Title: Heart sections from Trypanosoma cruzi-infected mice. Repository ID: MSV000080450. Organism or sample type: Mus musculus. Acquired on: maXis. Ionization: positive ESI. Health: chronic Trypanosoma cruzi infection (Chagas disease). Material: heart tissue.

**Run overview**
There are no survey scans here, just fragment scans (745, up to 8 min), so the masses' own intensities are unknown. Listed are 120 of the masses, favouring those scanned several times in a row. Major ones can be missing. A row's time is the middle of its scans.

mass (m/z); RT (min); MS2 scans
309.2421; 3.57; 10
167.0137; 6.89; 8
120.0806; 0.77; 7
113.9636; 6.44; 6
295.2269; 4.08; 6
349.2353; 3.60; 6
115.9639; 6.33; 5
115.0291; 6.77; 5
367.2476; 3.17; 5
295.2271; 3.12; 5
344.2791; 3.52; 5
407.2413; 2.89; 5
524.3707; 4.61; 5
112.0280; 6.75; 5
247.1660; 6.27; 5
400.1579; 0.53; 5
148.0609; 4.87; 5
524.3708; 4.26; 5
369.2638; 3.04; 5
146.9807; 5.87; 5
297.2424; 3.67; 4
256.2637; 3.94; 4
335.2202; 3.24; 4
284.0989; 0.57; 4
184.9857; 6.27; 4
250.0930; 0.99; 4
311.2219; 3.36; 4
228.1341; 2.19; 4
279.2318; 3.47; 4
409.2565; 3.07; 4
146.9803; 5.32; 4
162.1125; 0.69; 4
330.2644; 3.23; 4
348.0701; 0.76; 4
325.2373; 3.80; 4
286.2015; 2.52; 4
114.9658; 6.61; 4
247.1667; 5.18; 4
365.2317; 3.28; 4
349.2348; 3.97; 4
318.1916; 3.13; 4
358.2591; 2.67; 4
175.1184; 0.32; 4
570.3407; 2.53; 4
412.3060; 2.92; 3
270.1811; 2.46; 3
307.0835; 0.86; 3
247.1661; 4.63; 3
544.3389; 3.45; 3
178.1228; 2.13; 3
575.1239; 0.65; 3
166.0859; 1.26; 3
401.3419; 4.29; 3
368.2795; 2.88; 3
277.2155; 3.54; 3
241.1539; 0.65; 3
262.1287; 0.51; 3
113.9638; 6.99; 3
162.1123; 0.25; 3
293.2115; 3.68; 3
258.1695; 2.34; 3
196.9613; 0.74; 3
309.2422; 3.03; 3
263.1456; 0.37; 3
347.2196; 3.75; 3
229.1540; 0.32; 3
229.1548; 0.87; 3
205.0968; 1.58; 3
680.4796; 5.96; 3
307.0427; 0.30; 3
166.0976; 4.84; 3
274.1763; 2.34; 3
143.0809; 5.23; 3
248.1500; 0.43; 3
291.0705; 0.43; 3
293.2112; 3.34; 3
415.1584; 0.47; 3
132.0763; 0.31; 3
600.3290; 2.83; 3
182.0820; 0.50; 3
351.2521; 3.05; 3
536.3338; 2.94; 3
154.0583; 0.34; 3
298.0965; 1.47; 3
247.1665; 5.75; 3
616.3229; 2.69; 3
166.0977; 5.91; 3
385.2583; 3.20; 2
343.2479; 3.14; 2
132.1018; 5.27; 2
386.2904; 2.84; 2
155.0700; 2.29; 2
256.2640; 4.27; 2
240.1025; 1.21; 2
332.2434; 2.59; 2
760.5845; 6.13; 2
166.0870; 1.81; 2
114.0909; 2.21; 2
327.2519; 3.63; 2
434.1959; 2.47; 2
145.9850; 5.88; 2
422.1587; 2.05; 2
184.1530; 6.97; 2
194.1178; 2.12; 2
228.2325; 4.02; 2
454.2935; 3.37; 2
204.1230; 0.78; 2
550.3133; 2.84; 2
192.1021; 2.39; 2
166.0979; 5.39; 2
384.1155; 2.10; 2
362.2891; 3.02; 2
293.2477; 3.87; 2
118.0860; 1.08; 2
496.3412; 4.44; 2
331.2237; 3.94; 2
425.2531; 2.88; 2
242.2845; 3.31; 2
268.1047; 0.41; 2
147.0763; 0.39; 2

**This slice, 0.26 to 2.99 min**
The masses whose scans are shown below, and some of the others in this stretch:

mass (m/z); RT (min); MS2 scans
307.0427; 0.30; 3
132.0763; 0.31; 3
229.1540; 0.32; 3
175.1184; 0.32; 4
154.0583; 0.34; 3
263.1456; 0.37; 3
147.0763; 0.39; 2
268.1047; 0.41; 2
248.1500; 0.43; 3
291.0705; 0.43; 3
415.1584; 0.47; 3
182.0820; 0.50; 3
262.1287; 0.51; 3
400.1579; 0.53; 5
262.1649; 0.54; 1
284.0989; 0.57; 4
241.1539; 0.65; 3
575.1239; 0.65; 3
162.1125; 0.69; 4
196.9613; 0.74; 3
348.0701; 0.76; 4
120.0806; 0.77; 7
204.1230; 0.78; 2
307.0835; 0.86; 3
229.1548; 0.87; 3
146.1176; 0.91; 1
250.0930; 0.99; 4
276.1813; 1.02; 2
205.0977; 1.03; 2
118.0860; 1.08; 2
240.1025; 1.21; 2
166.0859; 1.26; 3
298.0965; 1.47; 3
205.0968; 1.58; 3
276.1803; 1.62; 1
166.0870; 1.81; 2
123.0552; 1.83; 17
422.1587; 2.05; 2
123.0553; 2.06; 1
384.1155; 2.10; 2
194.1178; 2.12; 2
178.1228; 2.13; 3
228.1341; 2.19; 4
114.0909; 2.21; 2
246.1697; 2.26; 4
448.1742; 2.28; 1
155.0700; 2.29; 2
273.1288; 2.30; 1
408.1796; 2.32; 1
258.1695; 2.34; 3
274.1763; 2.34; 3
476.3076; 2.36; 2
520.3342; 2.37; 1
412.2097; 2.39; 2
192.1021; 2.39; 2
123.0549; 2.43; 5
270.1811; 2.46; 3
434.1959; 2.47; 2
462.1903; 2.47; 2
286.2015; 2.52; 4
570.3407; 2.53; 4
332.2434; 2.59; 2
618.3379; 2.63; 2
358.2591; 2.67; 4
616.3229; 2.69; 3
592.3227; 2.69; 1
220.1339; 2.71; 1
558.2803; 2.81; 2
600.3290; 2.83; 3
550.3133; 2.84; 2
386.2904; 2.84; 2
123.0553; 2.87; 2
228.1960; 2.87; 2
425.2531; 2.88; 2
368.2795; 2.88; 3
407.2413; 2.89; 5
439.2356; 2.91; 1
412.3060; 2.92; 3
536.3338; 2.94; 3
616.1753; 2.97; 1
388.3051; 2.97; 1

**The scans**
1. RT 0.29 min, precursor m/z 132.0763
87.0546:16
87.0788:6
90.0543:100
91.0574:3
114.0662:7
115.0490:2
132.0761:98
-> The ion is C4H10N3O2+. Confidence 1.00. Likely class: Carboxylic acids and derivatives.
Peak formulas, by exact mass: m/z 87.0546 C3H7N2O+; m/z 90.0543 C3H8NO2+; m/z 114.0662 C4H8N3O+; m/z 132.0761 C4H10N3O2+ precursor

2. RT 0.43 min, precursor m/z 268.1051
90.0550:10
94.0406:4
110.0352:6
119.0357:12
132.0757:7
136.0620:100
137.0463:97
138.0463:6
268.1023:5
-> C10H13N5O4, [M+H]+: Adenosine or an isomer (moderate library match). Nc1ncnc2c1ncn2C1OC(CO)C(O)C1O. Class: Nucleosides, nucleotides, and analogues > Purine nucleosides.
Peak formulas, by exact mass: m/z 94.0406 C4H4N3+; m/z 119.0357 C5H3N4+; m/z 136.0620 C5H6N5+; m/z 137.0463 C5H5N4O+; m/z 268.1023 C10H14N5O4+ precursor

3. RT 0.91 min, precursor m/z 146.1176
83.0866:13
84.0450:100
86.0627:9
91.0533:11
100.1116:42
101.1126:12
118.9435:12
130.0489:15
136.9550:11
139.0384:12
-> The ion is C7H16NO2+. Confidence 1.00. Likely class: Carboxylic acids and derivatives.
Peak formulas, by exact mass: m/z 83.0866 C6H11+; m/z 84.0450 C4H6NO+; m/z 100.1116 C6H14N+

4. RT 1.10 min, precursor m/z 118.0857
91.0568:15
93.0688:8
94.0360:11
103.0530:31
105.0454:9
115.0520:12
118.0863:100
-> The ion is C5H12NO2+.

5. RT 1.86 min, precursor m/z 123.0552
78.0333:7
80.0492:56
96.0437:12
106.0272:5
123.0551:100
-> Nicotinamide, NC(=O)c1cccnc1; C6H6N2O, [M+H]+. No standard was run. Confidence 0.91. Likely class: Pyridines and derivatives.
Ranked candidates for C6H6N2O [M+H]+: Nicotinamide, NC(=O)c1cccnc1 (0.91); other (0.09)
Peak formulas, by exact mass: m/z 78.0333 C5H4N+; m/z 80.0492 C5H6N+; m/z 96.0437 C5H6NO+; m/z 123.0551 C6H7N2O+ precursor

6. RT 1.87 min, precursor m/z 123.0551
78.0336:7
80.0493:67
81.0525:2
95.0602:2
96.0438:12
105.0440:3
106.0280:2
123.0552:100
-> Nicotinamide, NC(=O)c1cccnc1; C6H6N2O, [M+H]+. No standard was run. Confidence 0.90. Likely class: Pyridines and derivatives.
Ranked candidates for C6H6N2O [M+H]+: Nicotinamide, NC(=O)c1cccnc1 (0.90); other (0.10)
Peak formulas, by exact mass: m/z 78.0336 C5H4N+; m/z 80.0493 C5H6N+; m/z 96.0438 C5H6NO+; m/z 123.0552 C6H7N2O+ precursor

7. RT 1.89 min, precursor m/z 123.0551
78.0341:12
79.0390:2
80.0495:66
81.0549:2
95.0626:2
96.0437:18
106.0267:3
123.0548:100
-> Nicotinamide, NC(=O)c1cccnc1; C6H6N2O, [M+H]+. No standard was run. Confidence 0.91. Likely class: Pyridines and derivatives.
Ranked candidates for C6H6N2O [M+H]+: Nicotinamide, NC(=O)c1cccnc1 (0.91); other (0.09)
Peak formulas, by exact mass: m/z 78.0341 C5H4N+; m/z 80.0495 C5H6N+; m/z 96.0437 C5H6NO+; m/z 123.0548 C6H7N2O+ precursor

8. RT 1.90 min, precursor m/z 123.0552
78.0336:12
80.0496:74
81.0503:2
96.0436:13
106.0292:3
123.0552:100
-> Nicotinamide, NC(=O)c1cccnc1; C6H6N2O, [M+H]+. No standard was run. Confidence 0.91. Likely class: Pyridines and derivatives.
Ranked candidates for C6H6N2O [M+H]+: Nicotinamide, NC(=O)c1cccnc1 (0.91); other (0.09)
Peak formulas, by exact mass: m/z 78.0336 C5H4N+; m/z 80.0496 C5H6N+; m/z 96.0436 C5H6NO+; m/z 106.0292 C6H4NO+; m/z 123.0552 C6H7N2O+ precursor

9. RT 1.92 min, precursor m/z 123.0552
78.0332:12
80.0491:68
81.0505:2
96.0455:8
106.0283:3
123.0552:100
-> Nicotinamide, NC(=O)c1cccnc1; C6H6N2O, [M+H]+. No standard was run. Confidence 0.90. Likely class: Pyridines and derivatives.
Ranked candidates for C6H6N2O [M+H]+: Nicotinamide, NC(=O)c1cccnc1 (0.90); other (0.10)
Peak formulas, by exact mass: m/z 78.0332 C5H4N+; m/z 80.0491 C5H6N+; m/z 96.0455 C5H6NO+; m/z 106.0283 C6H4NO+; m/z 123.0552 C6H7N2O+ precursor

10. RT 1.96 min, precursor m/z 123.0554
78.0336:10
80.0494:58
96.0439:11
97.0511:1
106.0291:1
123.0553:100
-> Nicotinamide, NC(=O)c1cccnc1; C6H6N2O, [M+H]+. No standard was run. Confidence 0.91. Likely class: Pyridines and derivatives.
Ranked candidates for C6H6N2O [M+H]+: Nicotinamide, NC(=O)c1cccnc1 (0.91); other (0.09)
Peak formulas, by exact mass: m/z 78.0336 C5H4N+; m/z 80.0494 C5H6N+; m/z 96.0439 C5H6NO+; m/z 123.0553 C6H7N2O+ precursor

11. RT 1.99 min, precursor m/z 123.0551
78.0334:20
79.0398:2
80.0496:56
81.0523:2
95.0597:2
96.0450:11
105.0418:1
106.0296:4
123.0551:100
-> Nicotinamide, NC(=O)c1cccnc1; C6H6N2O, [M+H]+. No standard was run. Confidence 0.91. Likely class: Pyridines and derivatives.
Ranked candidates for C6H6N2O [M+H]+: Nicotinamide, NC(=O)c1cccnc1 (0.91); other (0.09)
Peak formulas, by exact mass: m/z 78.0334 C5H4N+; m/z 80.0496 C5H6N+; m/z 95.0597 C5H7N2+; m/z 96.0450 C5H6NO+; m/z 106.0296 C6H4NO+; m/z 123.0551 C6H7N2O+ precursor

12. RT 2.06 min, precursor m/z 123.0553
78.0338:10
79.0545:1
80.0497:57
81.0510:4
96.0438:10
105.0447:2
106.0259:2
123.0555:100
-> Nicotinamide, NC(=O)c1cccnc1; C6H6N2O, [M+H]+. No standard was run. Confidence 0.91. Likely class: Pyridines and derivatives.
Ranked candidates for C6H6N2O [M+H]+: Nicotinamide, NC(=O)c1cccnc1 (0.91); other (0.09)
Peak formulas, by exact mass: m/z 78.0338 C5H4N+; m/z 80.0497 C5H6N+; m/z 96.0438 C5H6NO+; m/z 123.0555 C6H7N2O+ precursor

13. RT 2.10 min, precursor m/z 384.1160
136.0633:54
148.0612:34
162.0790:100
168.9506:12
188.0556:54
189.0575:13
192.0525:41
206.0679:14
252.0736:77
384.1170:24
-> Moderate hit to S-N6-succinyladenosine, O=C(O)CC(Nc1ncnc2c1ncn2C1OC(CO)C(O)C1O)C(=O)O; C14H17N5O8 as [M+H]+. The formula is firmer than the structure. Belongs to Nucleosides, nucleotides, and analogues > Purine nucleosides.
Peak formulas, by exact mass: m/z 192.0525 C7H6N5O2+; m/z 206.0679 C8H8N5O2+; m/z 252.0736 C9H10N5O4+; m/z 384.1170 C14H18N5O8+ precursor

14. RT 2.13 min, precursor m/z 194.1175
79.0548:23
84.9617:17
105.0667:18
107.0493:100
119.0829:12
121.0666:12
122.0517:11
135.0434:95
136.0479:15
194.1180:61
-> The ion is C11H16NO2+. Confidence 0.99.
Peak formulas, by exact mass: m/z 79.0548 C6H7+; m/z 107.0493 C7H7O+; m/z 135.0434 C8H7O2+; m/z 194.1180 C11H16NO2+ precursor

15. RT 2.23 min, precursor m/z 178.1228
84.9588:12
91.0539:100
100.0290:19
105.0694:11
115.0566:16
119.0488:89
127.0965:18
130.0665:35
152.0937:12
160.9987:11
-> The ion is C11H16NO+. Confidence 0.96.
Peak formulas, by exact mass: m/z 91.0539 C7H7+; m/z 105.0694 C8H9+; m/z 119.0488 C8H7O+

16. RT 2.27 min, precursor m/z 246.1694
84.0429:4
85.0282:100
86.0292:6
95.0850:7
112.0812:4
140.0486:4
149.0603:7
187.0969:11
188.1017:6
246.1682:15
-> The ion is C12H24NO4+. Confidence 0.97.
Peak formulas, by exact mass: m/z 85.0282 C4H5O2+; m/z 95.0850 C7H11+; m/z 187.0969 C9H15O4+; m/z 246.1682 C12H24NO4+ precursor

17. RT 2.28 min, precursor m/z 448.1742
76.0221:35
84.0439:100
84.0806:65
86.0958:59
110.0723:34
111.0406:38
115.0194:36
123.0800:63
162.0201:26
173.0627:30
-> The ion is C18H30N3O8S+. Confidence 0.91. Likely class: Carboxylic acids and derivatives.
Peak formulas, by exact mass: m/z 76.0221 C2H6NS+; m/z 84.0439 C4H6NO+; m/z 84.0806 C5H10N+; m/z 86.0958 C5H12N+; m/z 123.0800 C8H11O+; m/z 173.0627 C8H13O2S+

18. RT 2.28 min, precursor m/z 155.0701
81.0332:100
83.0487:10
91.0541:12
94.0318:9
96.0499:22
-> Likely formula C8H10O3 ([M+H]+, ion C8H11O3+). Confidence 0.96.
Ranked candidates for C8H10O3 [M+H]+: Furfuryl propionate, CCC(=O)OCc1ccco1 (0.37); 3-(furan-2-ylmethoxy)propanal, O=CCCOCc1ccco1 (0.03); other (0.60)
Peak formulas, by exact mass: m/z 81.0332 C5H5O+; m/z 83.0487 C5H7O+; m/z 91.0541 C7H7+

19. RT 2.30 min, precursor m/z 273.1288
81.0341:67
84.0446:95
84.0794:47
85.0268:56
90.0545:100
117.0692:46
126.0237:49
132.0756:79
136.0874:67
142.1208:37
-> By mass alone: 90.0545 C3H8NO2+, 84.0794 C5H10N+, 84.0446 C4H6NO+, 81.0341 C5H5O+. Possible markers: 84.0794 (lysine or pipecolate immonium), 84.0446 (glutamate or glutamine fragment). No formula scored well. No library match.

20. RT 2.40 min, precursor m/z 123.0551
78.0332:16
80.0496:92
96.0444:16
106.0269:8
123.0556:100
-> Nicotinamide, NC(=O)c1cccnc1; C6H6N2O, [M+H]+. No standard was run. Confidence 0.91. Likely class: Pyridines and derivatives.
Ranked candidates for C6H6N2O [M+H]+: Nicotinamide, NC(=O)c1cccnc1 (0.91); other (0.09)
Peak formulas, by exact mass: m/z 78.0332 C5H4N+; m/z 80.0496 C5H6N+; m/z 96.0444 C5H6NO+; m/z 123.0556 C6H7N2O+ precursor

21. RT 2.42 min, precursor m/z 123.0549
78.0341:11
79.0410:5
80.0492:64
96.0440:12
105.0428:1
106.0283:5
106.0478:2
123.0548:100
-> The ion is C6H7N2O+. Confidence 1.00. Likely class: Pyridines and derivatives.
Peak formulas, by exact mass: m/z 78.0341 C5H4N+; m/z 80.0492 C5H6N+; m/z 96.0440 C5H6NO+; m/z 106.0283 C6H4NO+; m/z 123.0548 C6H7N2O+ precursor

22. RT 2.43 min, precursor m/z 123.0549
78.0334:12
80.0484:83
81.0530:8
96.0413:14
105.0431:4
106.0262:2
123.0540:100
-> Nicotinamide, NC(=O)c1cccnc1; C6H6N2O, [M+H]+. No standard was run. Confidence 0.91. Likely class: Pyridines and derivatives.
Ranked candidates for C6H6N2O [M+H]+: Nicotinamide, NC(=O)c1cccnc1 (0.91); other (0.09)
Peak formulas, by exact mass: m/z 78.0334 C5H4N+; m/z 80.0484 C5H6N+; m/z 123.0540 C6H7N2O+ precursor

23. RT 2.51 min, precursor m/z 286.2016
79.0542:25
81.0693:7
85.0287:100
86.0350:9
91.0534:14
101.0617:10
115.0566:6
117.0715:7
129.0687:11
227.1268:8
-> acylcarnitine; CAR 8:1; C15H27NO4; [M+H]+. Double-bond position and branching are not determined.
Peak formulas, by exact mass: m/z 79.0542 C6H7+; m/z 81.0693 C6H9+; m/z 85.0287 C4H5O2+; m/z 91.0534 C7H7+; m/z 129.0687 C10H9+; m/z 227.1268 C12H19O4+

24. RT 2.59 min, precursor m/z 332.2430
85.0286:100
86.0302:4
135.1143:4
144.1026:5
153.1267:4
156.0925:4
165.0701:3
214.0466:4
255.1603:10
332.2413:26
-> CAR 10:0;O, C17H33NO5, [M+H]+; acylcarnitine by its class-specific fragments.
Peak formulas, by exact mass: m/z 85.0286 C4H5O2+; m/z 144.1026 C7H14NO2+; m/z 255.1603 C14H23O4+; m/z 332.2413 C17H34NO5+ precursor

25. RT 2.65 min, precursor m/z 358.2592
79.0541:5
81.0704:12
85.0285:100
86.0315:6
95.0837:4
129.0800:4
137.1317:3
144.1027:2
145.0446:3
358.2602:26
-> CAR 12:1;O, C19H35NO5, [M+H]+; acylcarnitine by its class-specific fragments. The places of the oxygens and of any double bond are not determined.
Peak formulas, by exact mass: m/z 79.0541 C6H7+; m/z 81.0704 C6H9+; m/z 85.0285 C4H5O2+

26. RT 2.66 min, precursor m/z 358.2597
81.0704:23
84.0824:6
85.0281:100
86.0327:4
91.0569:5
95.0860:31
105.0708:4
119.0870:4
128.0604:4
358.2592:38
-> The ion is C19H36NO5+. Confidence 0.99.
Peak formulas, by exact mass: m/z 81.0704 C6H9+; m/z 85.0281 C4H5O2+; m/z 95.0860 C7H11+; m/z 358.2592 C19H36NO5+ precursor

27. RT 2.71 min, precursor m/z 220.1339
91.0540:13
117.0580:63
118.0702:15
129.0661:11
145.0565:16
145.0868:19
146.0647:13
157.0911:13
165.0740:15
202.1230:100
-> The ion is C13H18NO2+. Confidence 0.91.
Peak formulas, by exact mass: m/z 91.0540 C7H7+; m/z 202.1230 C13H16NO+

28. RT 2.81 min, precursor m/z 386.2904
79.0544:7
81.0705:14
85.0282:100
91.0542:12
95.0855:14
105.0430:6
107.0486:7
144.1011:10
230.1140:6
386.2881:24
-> [M+H]+ of CAR 14:1;O, C21H39NO5 (rule-based lipid annotation).
Peak formulas, by exact mass: m/z 79.0544 C6H7+; m/z 81.0705 C6H9+; m/z 85.0282 C4H5O2+; m/z 91.0542 C7H7+; m/z 95.0855 C7H11+; m/z 107.0486 C7H7O+; m/z 144.1011 C7H14NO2+; m/z 386.2881 C21H40NO5+ precursor

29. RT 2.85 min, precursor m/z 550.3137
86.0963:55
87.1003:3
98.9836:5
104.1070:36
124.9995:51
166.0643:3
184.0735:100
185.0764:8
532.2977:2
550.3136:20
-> The ion is C26H49NO9P+. Confidence 0.93. Likely class: Glycerophospholipids.
Peak formulas, by exact mass: m/z 86.0963 C5H12N+; m/z 98.9836 H4O4P+; m/z 104.1070 C5H14NO+; m/z 124.9995 C2H6O4P+; m/z 184.0735 C5H15NO4P+; m/z 550.3136 C26H49NO9P+ precursor

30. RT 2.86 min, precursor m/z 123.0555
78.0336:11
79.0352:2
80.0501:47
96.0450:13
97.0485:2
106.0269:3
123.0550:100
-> The ion is C6H7N2O+. Confidence 1.00. Likely class: Pyridines and derivatives.
Peak formulas, by exact mass: m/z 78.0336 C5H4N+; m/z 80.0501 C5H6N+; m/z 96.0450 C5H6NO+; m/z 123.0550 C6H7N2O+ precursor

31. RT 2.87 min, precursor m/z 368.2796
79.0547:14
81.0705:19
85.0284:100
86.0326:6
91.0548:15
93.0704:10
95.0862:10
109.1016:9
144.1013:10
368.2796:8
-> Comes out with scan 28, and together they fit one molecule, C21H39NO5, as [M+H]+ there and [M+H-H2O]+ here. The ion is then C21H38NO4+.
Peak formulas, by exact mass: m/z 79.0547 C6H7+; m/z 81.0705 C6H9+; m/z 85.0284 C4H5O2+; m/z 91.0548 C7H7+; m/z 93.0704 C7H9+; m/z 95.0862 C7H11+; m/z 109.1016 C8H13+; m/z 144.1013 C7H14NO2+; m/z 368.2796 C21H38NO4+ precursor

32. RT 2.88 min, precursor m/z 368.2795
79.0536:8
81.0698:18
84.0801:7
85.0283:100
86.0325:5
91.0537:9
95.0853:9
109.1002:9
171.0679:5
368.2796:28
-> Elutes with scan 28, and together they fit one molecule, C21H39NO5, as [M+H]+ there and [M+H-H2O]+ here. So this ion is probably C21H38NO4+.
Peak formulas, by exact mass: m/z 79.0536 C6H7+; m/z 81.0698 C6H9+; m/z 84.0801 C5H10N+; m/z 85.0283 C4H5O2+; m/z 91.0537 C7H7+; m/z 95.0853 C7H11+; m/z 109.1002 C8H13+; m/z 368.2796 C21H38NO4+ precursor

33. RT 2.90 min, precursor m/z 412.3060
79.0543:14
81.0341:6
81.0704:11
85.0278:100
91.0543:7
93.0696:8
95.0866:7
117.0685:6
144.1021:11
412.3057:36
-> Level 3: CAR 16:2;O | C23H41NO5 | [M+H]+. The places of the oxygens and of any double bond are not determined.
Peak formulas, by exact mass: m/z 79.0543 C6H7+; m/z 81.0341 C5H5O+; m/z 81.0704 C6H9+; m/z 85.0278 C4H5O2+; m/z 91.0543 C7H7+; m/z 93.0696 C7H9+; m/z 95.0866 C7H11+; m/z 117.0685 C9H9+; m/z 144.1021 C7H14NO2+; m/z 412.3057 C23H42NO5+ precursor

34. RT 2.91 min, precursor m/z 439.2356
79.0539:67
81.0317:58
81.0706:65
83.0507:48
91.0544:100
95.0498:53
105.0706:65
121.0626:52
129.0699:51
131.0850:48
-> Best ion formula, uncertain: C23H35O8+. This scan alone may not settle the call. Confidence 0.69.
Peak formulas, by exact mass: m/z 79.0539 C6H7+; m/z 81.0706 C6H9+; m/z 91.0544 C7H7+; m/z 95.0498 C6H7O+; m/z 105.0706 C8H9+; m/z 129.0699 C10H9+; m/z 131.0850 C10H11+

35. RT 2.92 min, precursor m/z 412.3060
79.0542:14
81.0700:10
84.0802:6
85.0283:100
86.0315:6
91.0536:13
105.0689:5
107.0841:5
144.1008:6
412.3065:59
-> CAR 16:2;O, C23H41NO5, [M+H]+; acylcarnitine by its class-specific fragments. The places of the oxygens and of any double bond are not determined.
Peak formulas, by exact mass: m/z 79.0542 C6H7+; m/z 81.0700 C6H9+; m/z 84.0802 C5H10N+; m/z 85.0283 C4H5O2+; m/z 91.0536 C7H7+; m/z 105.0689 C8H9+; m/z 144.1008 C7H14NO2+; m/z 412.3065 C23H42NO5+ precursor

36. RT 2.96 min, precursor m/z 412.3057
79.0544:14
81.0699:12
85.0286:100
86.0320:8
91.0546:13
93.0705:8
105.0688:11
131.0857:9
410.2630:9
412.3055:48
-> The ion is C23H42NO5+. Confidence 0.97. Likely class: Fatty Acyls.
Peak formulas, by exact mass: m/z 79.0544 C6H7+; m/z 81.0699 C6H9+; m/z 85.0286 C4H5O2+; m/z 91.0546 C7H7+; m/z 93.0705 C7H9+; m/z 105.0688 C8H9+; m/z 131.0857 C10H11+; m/z 412.3055 C23H42NO5+ precursor

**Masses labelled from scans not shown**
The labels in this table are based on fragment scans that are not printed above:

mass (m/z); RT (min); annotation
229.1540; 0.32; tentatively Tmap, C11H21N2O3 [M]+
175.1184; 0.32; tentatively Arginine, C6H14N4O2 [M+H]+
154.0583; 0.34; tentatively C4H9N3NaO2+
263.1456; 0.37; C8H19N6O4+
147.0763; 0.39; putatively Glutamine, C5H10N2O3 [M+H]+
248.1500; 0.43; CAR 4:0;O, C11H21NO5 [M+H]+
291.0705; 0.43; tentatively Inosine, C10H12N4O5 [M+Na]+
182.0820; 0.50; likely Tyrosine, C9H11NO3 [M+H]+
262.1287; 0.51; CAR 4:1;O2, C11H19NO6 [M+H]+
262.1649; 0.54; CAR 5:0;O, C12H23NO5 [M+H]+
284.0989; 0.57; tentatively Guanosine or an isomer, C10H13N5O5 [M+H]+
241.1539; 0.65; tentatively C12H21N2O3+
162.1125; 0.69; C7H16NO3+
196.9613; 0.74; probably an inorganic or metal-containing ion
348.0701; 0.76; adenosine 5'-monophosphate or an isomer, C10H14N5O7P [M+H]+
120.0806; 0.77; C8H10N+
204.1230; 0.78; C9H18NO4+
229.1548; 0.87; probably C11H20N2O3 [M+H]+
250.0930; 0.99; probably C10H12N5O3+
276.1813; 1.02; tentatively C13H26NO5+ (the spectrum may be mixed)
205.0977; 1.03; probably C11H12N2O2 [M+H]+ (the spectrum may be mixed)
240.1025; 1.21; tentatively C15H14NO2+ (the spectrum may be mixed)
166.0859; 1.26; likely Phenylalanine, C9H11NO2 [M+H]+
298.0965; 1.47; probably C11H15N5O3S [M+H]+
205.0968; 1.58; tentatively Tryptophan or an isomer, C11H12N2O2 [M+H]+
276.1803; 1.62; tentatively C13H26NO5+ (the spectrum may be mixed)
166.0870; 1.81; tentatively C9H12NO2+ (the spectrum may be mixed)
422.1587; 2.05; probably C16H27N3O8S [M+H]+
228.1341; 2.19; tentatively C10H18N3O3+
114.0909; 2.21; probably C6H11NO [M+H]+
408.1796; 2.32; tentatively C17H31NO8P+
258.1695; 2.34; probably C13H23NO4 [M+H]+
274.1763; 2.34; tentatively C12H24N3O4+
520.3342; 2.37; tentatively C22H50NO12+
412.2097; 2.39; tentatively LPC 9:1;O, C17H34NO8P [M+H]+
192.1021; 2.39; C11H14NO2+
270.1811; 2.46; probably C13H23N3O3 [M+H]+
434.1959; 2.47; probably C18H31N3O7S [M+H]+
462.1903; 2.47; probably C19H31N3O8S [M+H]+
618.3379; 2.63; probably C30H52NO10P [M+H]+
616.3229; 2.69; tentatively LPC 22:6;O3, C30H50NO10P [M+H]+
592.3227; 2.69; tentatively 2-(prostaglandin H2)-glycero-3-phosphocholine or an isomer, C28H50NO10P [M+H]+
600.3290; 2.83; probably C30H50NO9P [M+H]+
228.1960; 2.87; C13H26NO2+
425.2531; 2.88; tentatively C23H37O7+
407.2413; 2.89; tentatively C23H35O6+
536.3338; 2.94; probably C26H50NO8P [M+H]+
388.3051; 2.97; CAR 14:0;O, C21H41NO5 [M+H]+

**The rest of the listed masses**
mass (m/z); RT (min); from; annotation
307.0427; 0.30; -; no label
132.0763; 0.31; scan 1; C4H10N3O2+
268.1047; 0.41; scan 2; tentatively Adenosine or an isomer, C10H13N5O4 [M+H]+
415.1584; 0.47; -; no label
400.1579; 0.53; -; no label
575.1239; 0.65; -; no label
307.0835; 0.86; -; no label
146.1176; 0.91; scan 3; C7H16NO2+
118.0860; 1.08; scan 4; probably C5H12NO2+
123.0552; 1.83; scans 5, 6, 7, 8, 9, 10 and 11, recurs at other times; Nicotinamide, C6H6N2O [M+H]+ (perhaps background, or a peak's tail)
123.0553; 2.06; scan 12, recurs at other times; Nicotinamide, C6H6N2O [M+H]+ (perhaps background, or a peak's tail)
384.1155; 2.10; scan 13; tentatively S-N6-succinyladenosine or an isomer, C14H17N5O8 [M+H]+
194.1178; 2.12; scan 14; C11H16NO2+
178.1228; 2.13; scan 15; C11H16NO+
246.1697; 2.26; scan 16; C12H24NO4+
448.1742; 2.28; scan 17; C18H30N3O8S+
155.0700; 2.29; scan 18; probably C8H10O3 [M+H]+
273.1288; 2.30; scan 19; no label
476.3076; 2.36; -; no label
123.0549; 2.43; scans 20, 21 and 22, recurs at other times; Nicotinamide, C6H6N2O [M+H]+ (perhaps background, or a peak's tail)
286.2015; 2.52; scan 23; CAR 8:1, C15H27NO4 [M+H]+
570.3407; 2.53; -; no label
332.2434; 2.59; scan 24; CAR 10:0;O, C17H33NO5 [M+H]+
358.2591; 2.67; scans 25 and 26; CAR 12:1;O, C19H35NO5 [M+H]+
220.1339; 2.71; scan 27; C13H18NO2+
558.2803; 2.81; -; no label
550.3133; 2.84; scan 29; C26H49NO9P+
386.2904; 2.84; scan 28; CAR 14:1;O, C21H39NO5 [M+H]+
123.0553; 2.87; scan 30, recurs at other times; C6H7N2O+ (perhaps background, or a peak's tail)
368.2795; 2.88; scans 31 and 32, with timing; probably [M+H-H2O]+ of the molecule that gives 386.2904 (CAR 14:1;O)
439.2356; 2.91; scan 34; tentatively C23H35O8+
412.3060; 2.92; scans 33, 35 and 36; CAR 16:2;O, C23H41NO5 [M+H]+
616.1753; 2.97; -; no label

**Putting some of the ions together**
- At 2.84 min, 2 masses probably come from one molecule, CAR 14:1;O (C21H39NO5): 386.2904 [M+H]+ and 368.2795 [M+H-H2O]+.